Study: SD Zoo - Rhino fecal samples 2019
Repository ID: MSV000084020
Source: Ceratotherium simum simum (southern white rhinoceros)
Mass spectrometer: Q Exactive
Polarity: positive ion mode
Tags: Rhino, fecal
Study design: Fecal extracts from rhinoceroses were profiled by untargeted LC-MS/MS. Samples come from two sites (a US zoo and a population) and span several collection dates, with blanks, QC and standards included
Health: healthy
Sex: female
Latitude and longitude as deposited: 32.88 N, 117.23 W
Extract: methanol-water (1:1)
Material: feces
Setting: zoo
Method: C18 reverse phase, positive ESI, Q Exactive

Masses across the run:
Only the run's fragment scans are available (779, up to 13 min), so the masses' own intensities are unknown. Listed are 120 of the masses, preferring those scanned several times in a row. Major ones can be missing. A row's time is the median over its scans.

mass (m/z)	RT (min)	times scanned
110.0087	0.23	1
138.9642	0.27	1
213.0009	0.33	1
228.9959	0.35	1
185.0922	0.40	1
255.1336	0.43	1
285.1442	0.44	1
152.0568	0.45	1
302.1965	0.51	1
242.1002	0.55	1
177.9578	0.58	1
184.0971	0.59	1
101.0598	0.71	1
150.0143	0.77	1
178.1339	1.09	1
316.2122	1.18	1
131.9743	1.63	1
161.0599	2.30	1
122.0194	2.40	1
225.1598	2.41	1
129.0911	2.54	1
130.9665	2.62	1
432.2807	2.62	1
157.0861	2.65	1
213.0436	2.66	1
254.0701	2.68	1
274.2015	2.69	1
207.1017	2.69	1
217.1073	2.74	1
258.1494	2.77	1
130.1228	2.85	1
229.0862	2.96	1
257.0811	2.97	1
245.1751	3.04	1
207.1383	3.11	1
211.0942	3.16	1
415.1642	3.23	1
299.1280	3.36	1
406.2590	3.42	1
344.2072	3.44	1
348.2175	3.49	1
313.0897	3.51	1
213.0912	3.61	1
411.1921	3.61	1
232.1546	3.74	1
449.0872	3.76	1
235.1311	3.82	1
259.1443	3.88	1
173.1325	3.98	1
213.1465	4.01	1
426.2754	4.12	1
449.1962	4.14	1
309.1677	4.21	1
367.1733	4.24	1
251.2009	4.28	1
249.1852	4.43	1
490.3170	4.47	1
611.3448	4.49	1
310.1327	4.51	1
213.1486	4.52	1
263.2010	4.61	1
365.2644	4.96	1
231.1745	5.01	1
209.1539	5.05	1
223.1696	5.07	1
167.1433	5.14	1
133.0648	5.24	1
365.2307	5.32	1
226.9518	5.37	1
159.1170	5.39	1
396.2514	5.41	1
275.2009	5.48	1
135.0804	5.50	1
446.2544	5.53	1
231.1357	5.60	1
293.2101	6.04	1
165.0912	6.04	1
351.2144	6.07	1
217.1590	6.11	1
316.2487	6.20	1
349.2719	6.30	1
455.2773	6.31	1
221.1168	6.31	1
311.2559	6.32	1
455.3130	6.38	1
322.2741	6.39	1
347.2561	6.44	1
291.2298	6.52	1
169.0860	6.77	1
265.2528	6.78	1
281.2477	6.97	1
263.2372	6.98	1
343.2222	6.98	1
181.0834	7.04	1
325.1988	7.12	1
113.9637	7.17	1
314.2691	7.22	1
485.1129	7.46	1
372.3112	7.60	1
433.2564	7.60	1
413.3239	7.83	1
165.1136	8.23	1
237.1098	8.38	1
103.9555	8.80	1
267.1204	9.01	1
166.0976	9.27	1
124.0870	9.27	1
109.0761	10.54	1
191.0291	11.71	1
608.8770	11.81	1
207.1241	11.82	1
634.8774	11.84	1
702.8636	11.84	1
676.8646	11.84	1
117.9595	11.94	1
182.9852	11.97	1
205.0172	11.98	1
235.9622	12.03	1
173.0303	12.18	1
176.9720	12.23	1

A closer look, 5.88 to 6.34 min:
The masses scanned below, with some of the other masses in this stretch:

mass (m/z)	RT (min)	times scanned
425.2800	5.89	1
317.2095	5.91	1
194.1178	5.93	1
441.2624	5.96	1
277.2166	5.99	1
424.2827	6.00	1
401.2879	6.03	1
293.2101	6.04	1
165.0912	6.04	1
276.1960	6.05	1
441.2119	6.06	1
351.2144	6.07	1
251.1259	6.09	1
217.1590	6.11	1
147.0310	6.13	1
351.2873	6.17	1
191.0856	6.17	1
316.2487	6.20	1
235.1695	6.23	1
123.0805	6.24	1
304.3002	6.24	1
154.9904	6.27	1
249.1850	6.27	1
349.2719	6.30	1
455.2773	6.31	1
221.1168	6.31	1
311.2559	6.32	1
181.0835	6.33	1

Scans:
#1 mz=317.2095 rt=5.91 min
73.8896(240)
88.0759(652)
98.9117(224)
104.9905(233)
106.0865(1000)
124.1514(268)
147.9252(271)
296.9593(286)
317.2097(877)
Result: Best ion formula, uncertain: C18H30NaO3+. A better scan would help confirm this.

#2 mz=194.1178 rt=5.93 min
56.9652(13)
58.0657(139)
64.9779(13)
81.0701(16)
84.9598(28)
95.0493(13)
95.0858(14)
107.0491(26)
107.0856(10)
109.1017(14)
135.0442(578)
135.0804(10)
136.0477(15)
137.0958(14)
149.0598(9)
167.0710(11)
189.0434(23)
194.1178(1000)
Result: Tentatively (4-carboxyphenyl)methyl-trimethylazanium, C[N+](C)(C)Cc1ccc(C(=O)O)cc1 (C11H16NO2, [M]+).
Candidates for C11H16NO2 [M]+, with the chance of each:
(4-carboxyphenyl)methyl-trimethylazanium, C[N+](C)(C)Cc1ccc(C(=O)O)cc1 (0.56)
(3-carboxyphenyl)methyl-trimethylazanium, C[N+](C)(C)Cc1cccc(C(=O)O)c1 (0.06)
not listed (0.38)
Assigned peaks:
194.1178 = C11H16NO2+ precursor
135.0442 = C8H7O2+
107.0491 = C7H7O+
58.0657 = C3H8N+

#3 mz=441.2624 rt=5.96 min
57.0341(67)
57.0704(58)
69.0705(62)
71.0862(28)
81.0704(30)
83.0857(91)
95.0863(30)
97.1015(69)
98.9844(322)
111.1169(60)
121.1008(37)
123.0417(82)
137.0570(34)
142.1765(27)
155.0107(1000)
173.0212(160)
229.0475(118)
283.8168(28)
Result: A weak lead: LPG O-14:1, C20H41O8P, [M+H]+.
Assigned peaks:
229.0475 = C6H14O7P+
173.0212 = C3H10O6P+
155.0107 = C3H8O5P+
111.1169 = C8H15+
98.9844 = H4O4P+
97.1015 = C7H13+
83.0857 = C6H11+
69.0705 = C5H9+
57.0704 = C4H9+
57.0341 = C3H5O+

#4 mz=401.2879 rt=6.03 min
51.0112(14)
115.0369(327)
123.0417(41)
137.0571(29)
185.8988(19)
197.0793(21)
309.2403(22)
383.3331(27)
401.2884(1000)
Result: Best ion formula, uncertain: C20H42NaO6+.
Assigned peaks:
401.2884 = C20H42NaO6+ precursor
309.2403 = C17H34NaO3+
115.0369 = C3H8NaO3+

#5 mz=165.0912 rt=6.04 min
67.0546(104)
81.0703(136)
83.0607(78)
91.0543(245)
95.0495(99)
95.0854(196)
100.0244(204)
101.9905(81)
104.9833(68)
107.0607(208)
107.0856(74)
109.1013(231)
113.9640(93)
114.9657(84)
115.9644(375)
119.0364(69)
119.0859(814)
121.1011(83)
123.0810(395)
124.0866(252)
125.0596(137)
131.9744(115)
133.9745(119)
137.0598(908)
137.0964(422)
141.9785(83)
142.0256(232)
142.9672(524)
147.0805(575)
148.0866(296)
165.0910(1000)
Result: C10H13O2+; most likely C10H12O2 as [M+H]+. No structure assigned.
Candidates for C10H12O2 [M+H]+, with the chance of each:
Thymoquinone, CC1=CC(=O)C(C(C)C)=CC1=O (0.26)
3-methyl-6-propan-2-ylcyclohexa-3,5-diene-1,2-dione, CC1=CC=C(C(C)C)C(=O)C1=O (0.09)
2-methyl-6-propan-2-ylcyclohexa-2,5-diene-1,4-dione, CC1=CC(=O)C=C(C(C)C)C1=O (0.07)
2-ethylidene-4-propan-2-ylcyclopent-4-ene-1,3-dione, CC=C1C(=O)C=C(C(C)C)C1=O (0.05)
2,6-dimethyl-2,3-dihydro-1-benzofuran-4-ol, Cc1cc(O)c2c(c1)OC(C)C2 (0.04)
not listed (0.49)
Assigned peaks:
165.0910 = C10H13O2+ precursor
147.0805 = C10H11O+
137.0964 = C9H13O+
137.0598 = C8H9O2+
125.0596 = C7H9O2+
123.0810 = C8H11O+
121.1011 = C9H13+
119.0859 = C9H11+
109.1013 = C8H13+
107.0856 = C8H11+
95.0854 = C7H11+
95.0495 = C6H7O+
91.0543 = C7H7+
81.0703 = C6H9+
67.0546 = C5H7+

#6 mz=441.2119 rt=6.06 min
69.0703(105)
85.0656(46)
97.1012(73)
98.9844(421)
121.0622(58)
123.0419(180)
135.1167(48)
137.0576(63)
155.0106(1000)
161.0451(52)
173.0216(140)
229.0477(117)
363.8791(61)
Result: By mass alone: 161.0451 C6H9O5+, 97.1012 C7H13+, 69.0703 C5H9+.

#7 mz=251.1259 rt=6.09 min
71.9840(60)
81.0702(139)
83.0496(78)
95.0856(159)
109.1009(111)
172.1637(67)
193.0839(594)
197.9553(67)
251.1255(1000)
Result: Ion formula C12H20NaO4+; adduct and structure open. A better scan would help confirm this.
Assigned peaks:
251.1255 = C12H20NaO4+ precursor
193.0839 = C9H14NaO3+
109.1009 = C8H13+
95.0856 = C7H11+
83.0496 = C5H7O+
81.0702 = C6H9+

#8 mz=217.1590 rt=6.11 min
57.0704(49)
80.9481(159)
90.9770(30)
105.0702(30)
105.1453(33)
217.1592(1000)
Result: Best ion formula, uncertain: C15H21O+.

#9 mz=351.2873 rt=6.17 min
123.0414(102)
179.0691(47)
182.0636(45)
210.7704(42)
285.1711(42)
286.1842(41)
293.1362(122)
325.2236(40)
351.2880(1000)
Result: Best ion formula, uncertain: C20H40NaO3+.

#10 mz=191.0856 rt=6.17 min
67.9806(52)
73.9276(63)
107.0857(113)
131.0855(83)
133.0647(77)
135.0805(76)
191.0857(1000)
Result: Best ion formula, uncertain: C15H11+. May be an in-source fragment.

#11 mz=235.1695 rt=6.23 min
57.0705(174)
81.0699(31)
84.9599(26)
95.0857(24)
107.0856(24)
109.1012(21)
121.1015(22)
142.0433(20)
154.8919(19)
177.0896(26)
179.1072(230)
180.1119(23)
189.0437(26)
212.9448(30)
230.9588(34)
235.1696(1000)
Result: [M+H]+ of C15H22O2, probably 3,5-Ditert-butyl-4-hydroxybenzaldehyde, CC(C)(C)c1cc(C=O)cc(C(C)(C)C)c1O.
Candidates for C15H22O2 [M+H]+, with the chance of each:
3,5-Ditert-butyl-4-hydroxybenzaldehyde, CC(C)(C)c1cc(C=O)cc(C(C)(C)C)c1O (0.82)
3,5-Di-tert-butylsalicylaldehyde, CC(C)(C)c1cc(C=O)c(O)c(C(C)(C)C)c1 (0.06)
not listed (0.12)
Assigned peaks:
235.1696 = C15H23O2+ precursor
179.1072 = C11H15O2+ (*c1cc(C=O)cc(C(C)(C)C)c1O)
121.1015 = C9H13+
109.1012 = C8H13+
107.0856 = C8H11+
95.0857 = C7H11+
81.0699 = C6H9+
57.0705 = C4H9+ (*C(C)(C)C)

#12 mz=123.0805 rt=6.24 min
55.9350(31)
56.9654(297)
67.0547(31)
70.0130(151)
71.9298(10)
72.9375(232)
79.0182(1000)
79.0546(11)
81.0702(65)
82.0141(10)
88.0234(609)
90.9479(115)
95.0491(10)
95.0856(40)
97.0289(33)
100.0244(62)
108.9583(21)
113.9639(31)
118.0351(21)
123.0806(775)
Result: C8H11O+; most likely C8H10O as [M+H]+. No structure assigned.

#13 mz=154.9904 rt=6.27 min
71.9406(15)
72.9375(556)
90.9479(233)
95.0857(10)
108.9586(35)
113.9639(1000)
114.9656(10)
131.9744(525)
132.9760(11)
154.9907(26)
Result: Reads as inorganic or metal-containing ion.

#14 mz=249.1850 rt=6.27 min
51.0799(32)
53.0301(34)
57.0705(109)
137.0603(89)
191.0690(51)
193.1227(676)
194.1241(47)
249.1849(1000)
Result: [M+H]+ of C16H24O2, probably 3',5'-Bis(tert-butyl)-4'-hydroxyacetophenone, CC(=O)c1cc(C(C)(C)C)c(O)c(C(C)(C)C)c1.
Candidates for C16H24O2 [M+H]+, with the chance of each:
3',5'-Bis(tert-butyl)-4'-hydroxyacetophenone, CC(=O)c1cc(C(C)(C)C)c(O)c(C(C)(C)C)c1 (0.75)
1-(3,5-ditert-butyl-2-hydroxyphenyl)ethanone, CC(=O)c1cc(C(C)(C)C)cc(C(C)(C)C)c1O (0.03)
7-tert-butyl-2,2,8-trimethyl-3,4-dihydrochromen-6-ol, Cc1c2c(cc(O)c1C(C)(C)C)CCC(C)(C)O2 (0.03)
not listed (0.19)
Assigned peaks:
249.1849 = C16H25O2+ precursor
193.1227 = C12H17O2+ (*c1cc(C(C)=O)cc(C(C)(C)C)c1O)
137.0603 = C8H9O2+
57.0705 = C4H9+ (*C(C)(C)C)

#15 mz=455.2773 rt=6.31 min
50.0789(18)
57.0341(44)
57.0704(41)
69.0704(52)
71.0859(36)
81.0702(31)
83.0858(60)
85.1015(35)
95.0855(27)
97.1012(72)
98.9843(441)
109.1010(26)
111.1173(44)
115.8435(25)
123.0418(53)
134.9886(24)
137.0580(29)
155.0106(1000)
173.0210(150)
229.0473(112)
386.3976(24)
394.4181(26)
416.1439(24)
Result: A weak lead: LPG O-15:1, C21H43O8P, [M+H]+.
Assigned peaks:
229.0473 = C6H14O7P+
173.0210 = C3H10O6P+
155.0106 = C3H8O5P+
111.1173 = C8H15+
98.9843 = H4O4P+
97.1012 = C7H13+
83.0858 = C6H11+
69.0704 = C5H9+
57.0704 = C4H9+
57.0341 = C3H5O+

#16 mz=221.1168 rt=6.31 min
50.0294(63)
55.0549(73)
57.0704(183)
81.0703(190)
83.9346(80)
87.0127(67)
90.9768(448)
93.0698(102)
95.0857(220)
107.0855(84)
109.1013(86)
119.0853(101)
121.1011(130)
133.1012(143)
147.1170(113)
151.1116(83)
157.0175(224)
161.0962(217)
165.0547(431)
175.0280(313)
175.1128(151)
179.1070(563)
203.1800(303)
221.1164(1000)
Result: Best ion formula, uncertain: C13H17O3+.
Assigned peaks:
221.1164 = C13H17O3+ precursor
179.1070 = C11H15O2+
175.1128 = C12H15O+
165.0547 = C9H9O3+
161.0962 = C11H13O+
151.1116 = C10H15O+
147.1170 = C11H15+
133.1012 = C10H13+
121.1011 = C9H13+
119.0853 = C9H11+
109.1013 = C8H13+
107.0855 = C8H11+
95.0857 = C7H11+
93.0698 = C7H9+
81.0703 = C6H9+
57.0704 = C4H9+
55.0549 = C4H7+

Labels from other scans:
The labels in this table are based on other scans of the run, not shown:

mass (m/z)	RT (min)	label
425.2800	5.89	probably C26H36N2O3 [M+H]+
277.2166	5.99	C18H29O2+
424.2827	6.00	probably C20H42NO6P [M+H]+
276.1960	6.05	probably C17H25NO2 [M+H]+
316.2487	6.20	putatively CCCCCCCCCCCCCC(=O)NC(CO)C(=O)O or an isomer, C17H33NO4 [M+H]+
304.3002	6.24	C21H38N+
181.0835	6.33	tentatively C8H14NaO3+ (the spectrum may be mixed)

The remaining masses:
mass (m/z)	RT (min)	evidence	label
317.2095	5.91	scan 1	tentatively C18H30NaO3+
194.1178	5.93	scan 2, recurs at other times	tentatively (4-carboxyphenyl)methyl-trimethylazanium, C11H16NO2 [M]+, usually a lab contaminant (perhaps background, or a peak's tail)
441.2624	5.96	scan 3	tentatively LPG O-14:1, C20H41O8P [M+H]+
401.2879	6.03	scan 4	tentatively C20H42NaO6+
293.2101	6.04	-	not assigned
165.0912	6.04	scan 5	probably C10H12O2 [M+H]+
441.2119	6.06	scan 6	not assigned
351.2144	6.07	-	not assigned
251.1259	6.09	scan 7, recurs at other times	probably C12H20NaO4+ (perhaps background, or a peak's tail)
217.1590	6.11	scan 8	tentatively C15H21O+
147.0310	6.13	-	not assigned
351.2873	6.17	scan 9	tentatively C20H40NaO3+
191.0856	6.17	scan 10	tentatively C15H11+
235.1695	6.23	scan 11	likely 3,5-Ditert-butyl-4-hydroxybenzaldehyde, C15H22O2 [M+H]+, usually a lab contaminant
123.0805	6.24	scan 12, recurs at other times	probably C8H10O [M+H]+ (perhaps background, or a peak's tail)
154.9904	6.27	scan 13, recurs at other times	probably an inorganic or metal-containing ion (perhaps background, or a peak's tail)
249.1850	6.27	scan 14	likely 3',5'-Bis(tert-butyl)-4'-hydroxyacetophenone, C16H24O2 [M+H]+, usually a lab contaminant
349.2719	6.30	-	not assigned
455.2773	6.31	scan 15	tentatively LPG O-15:1, C21H43O8P [M+H]+
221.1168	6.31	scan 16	tentatively C13H17O3+
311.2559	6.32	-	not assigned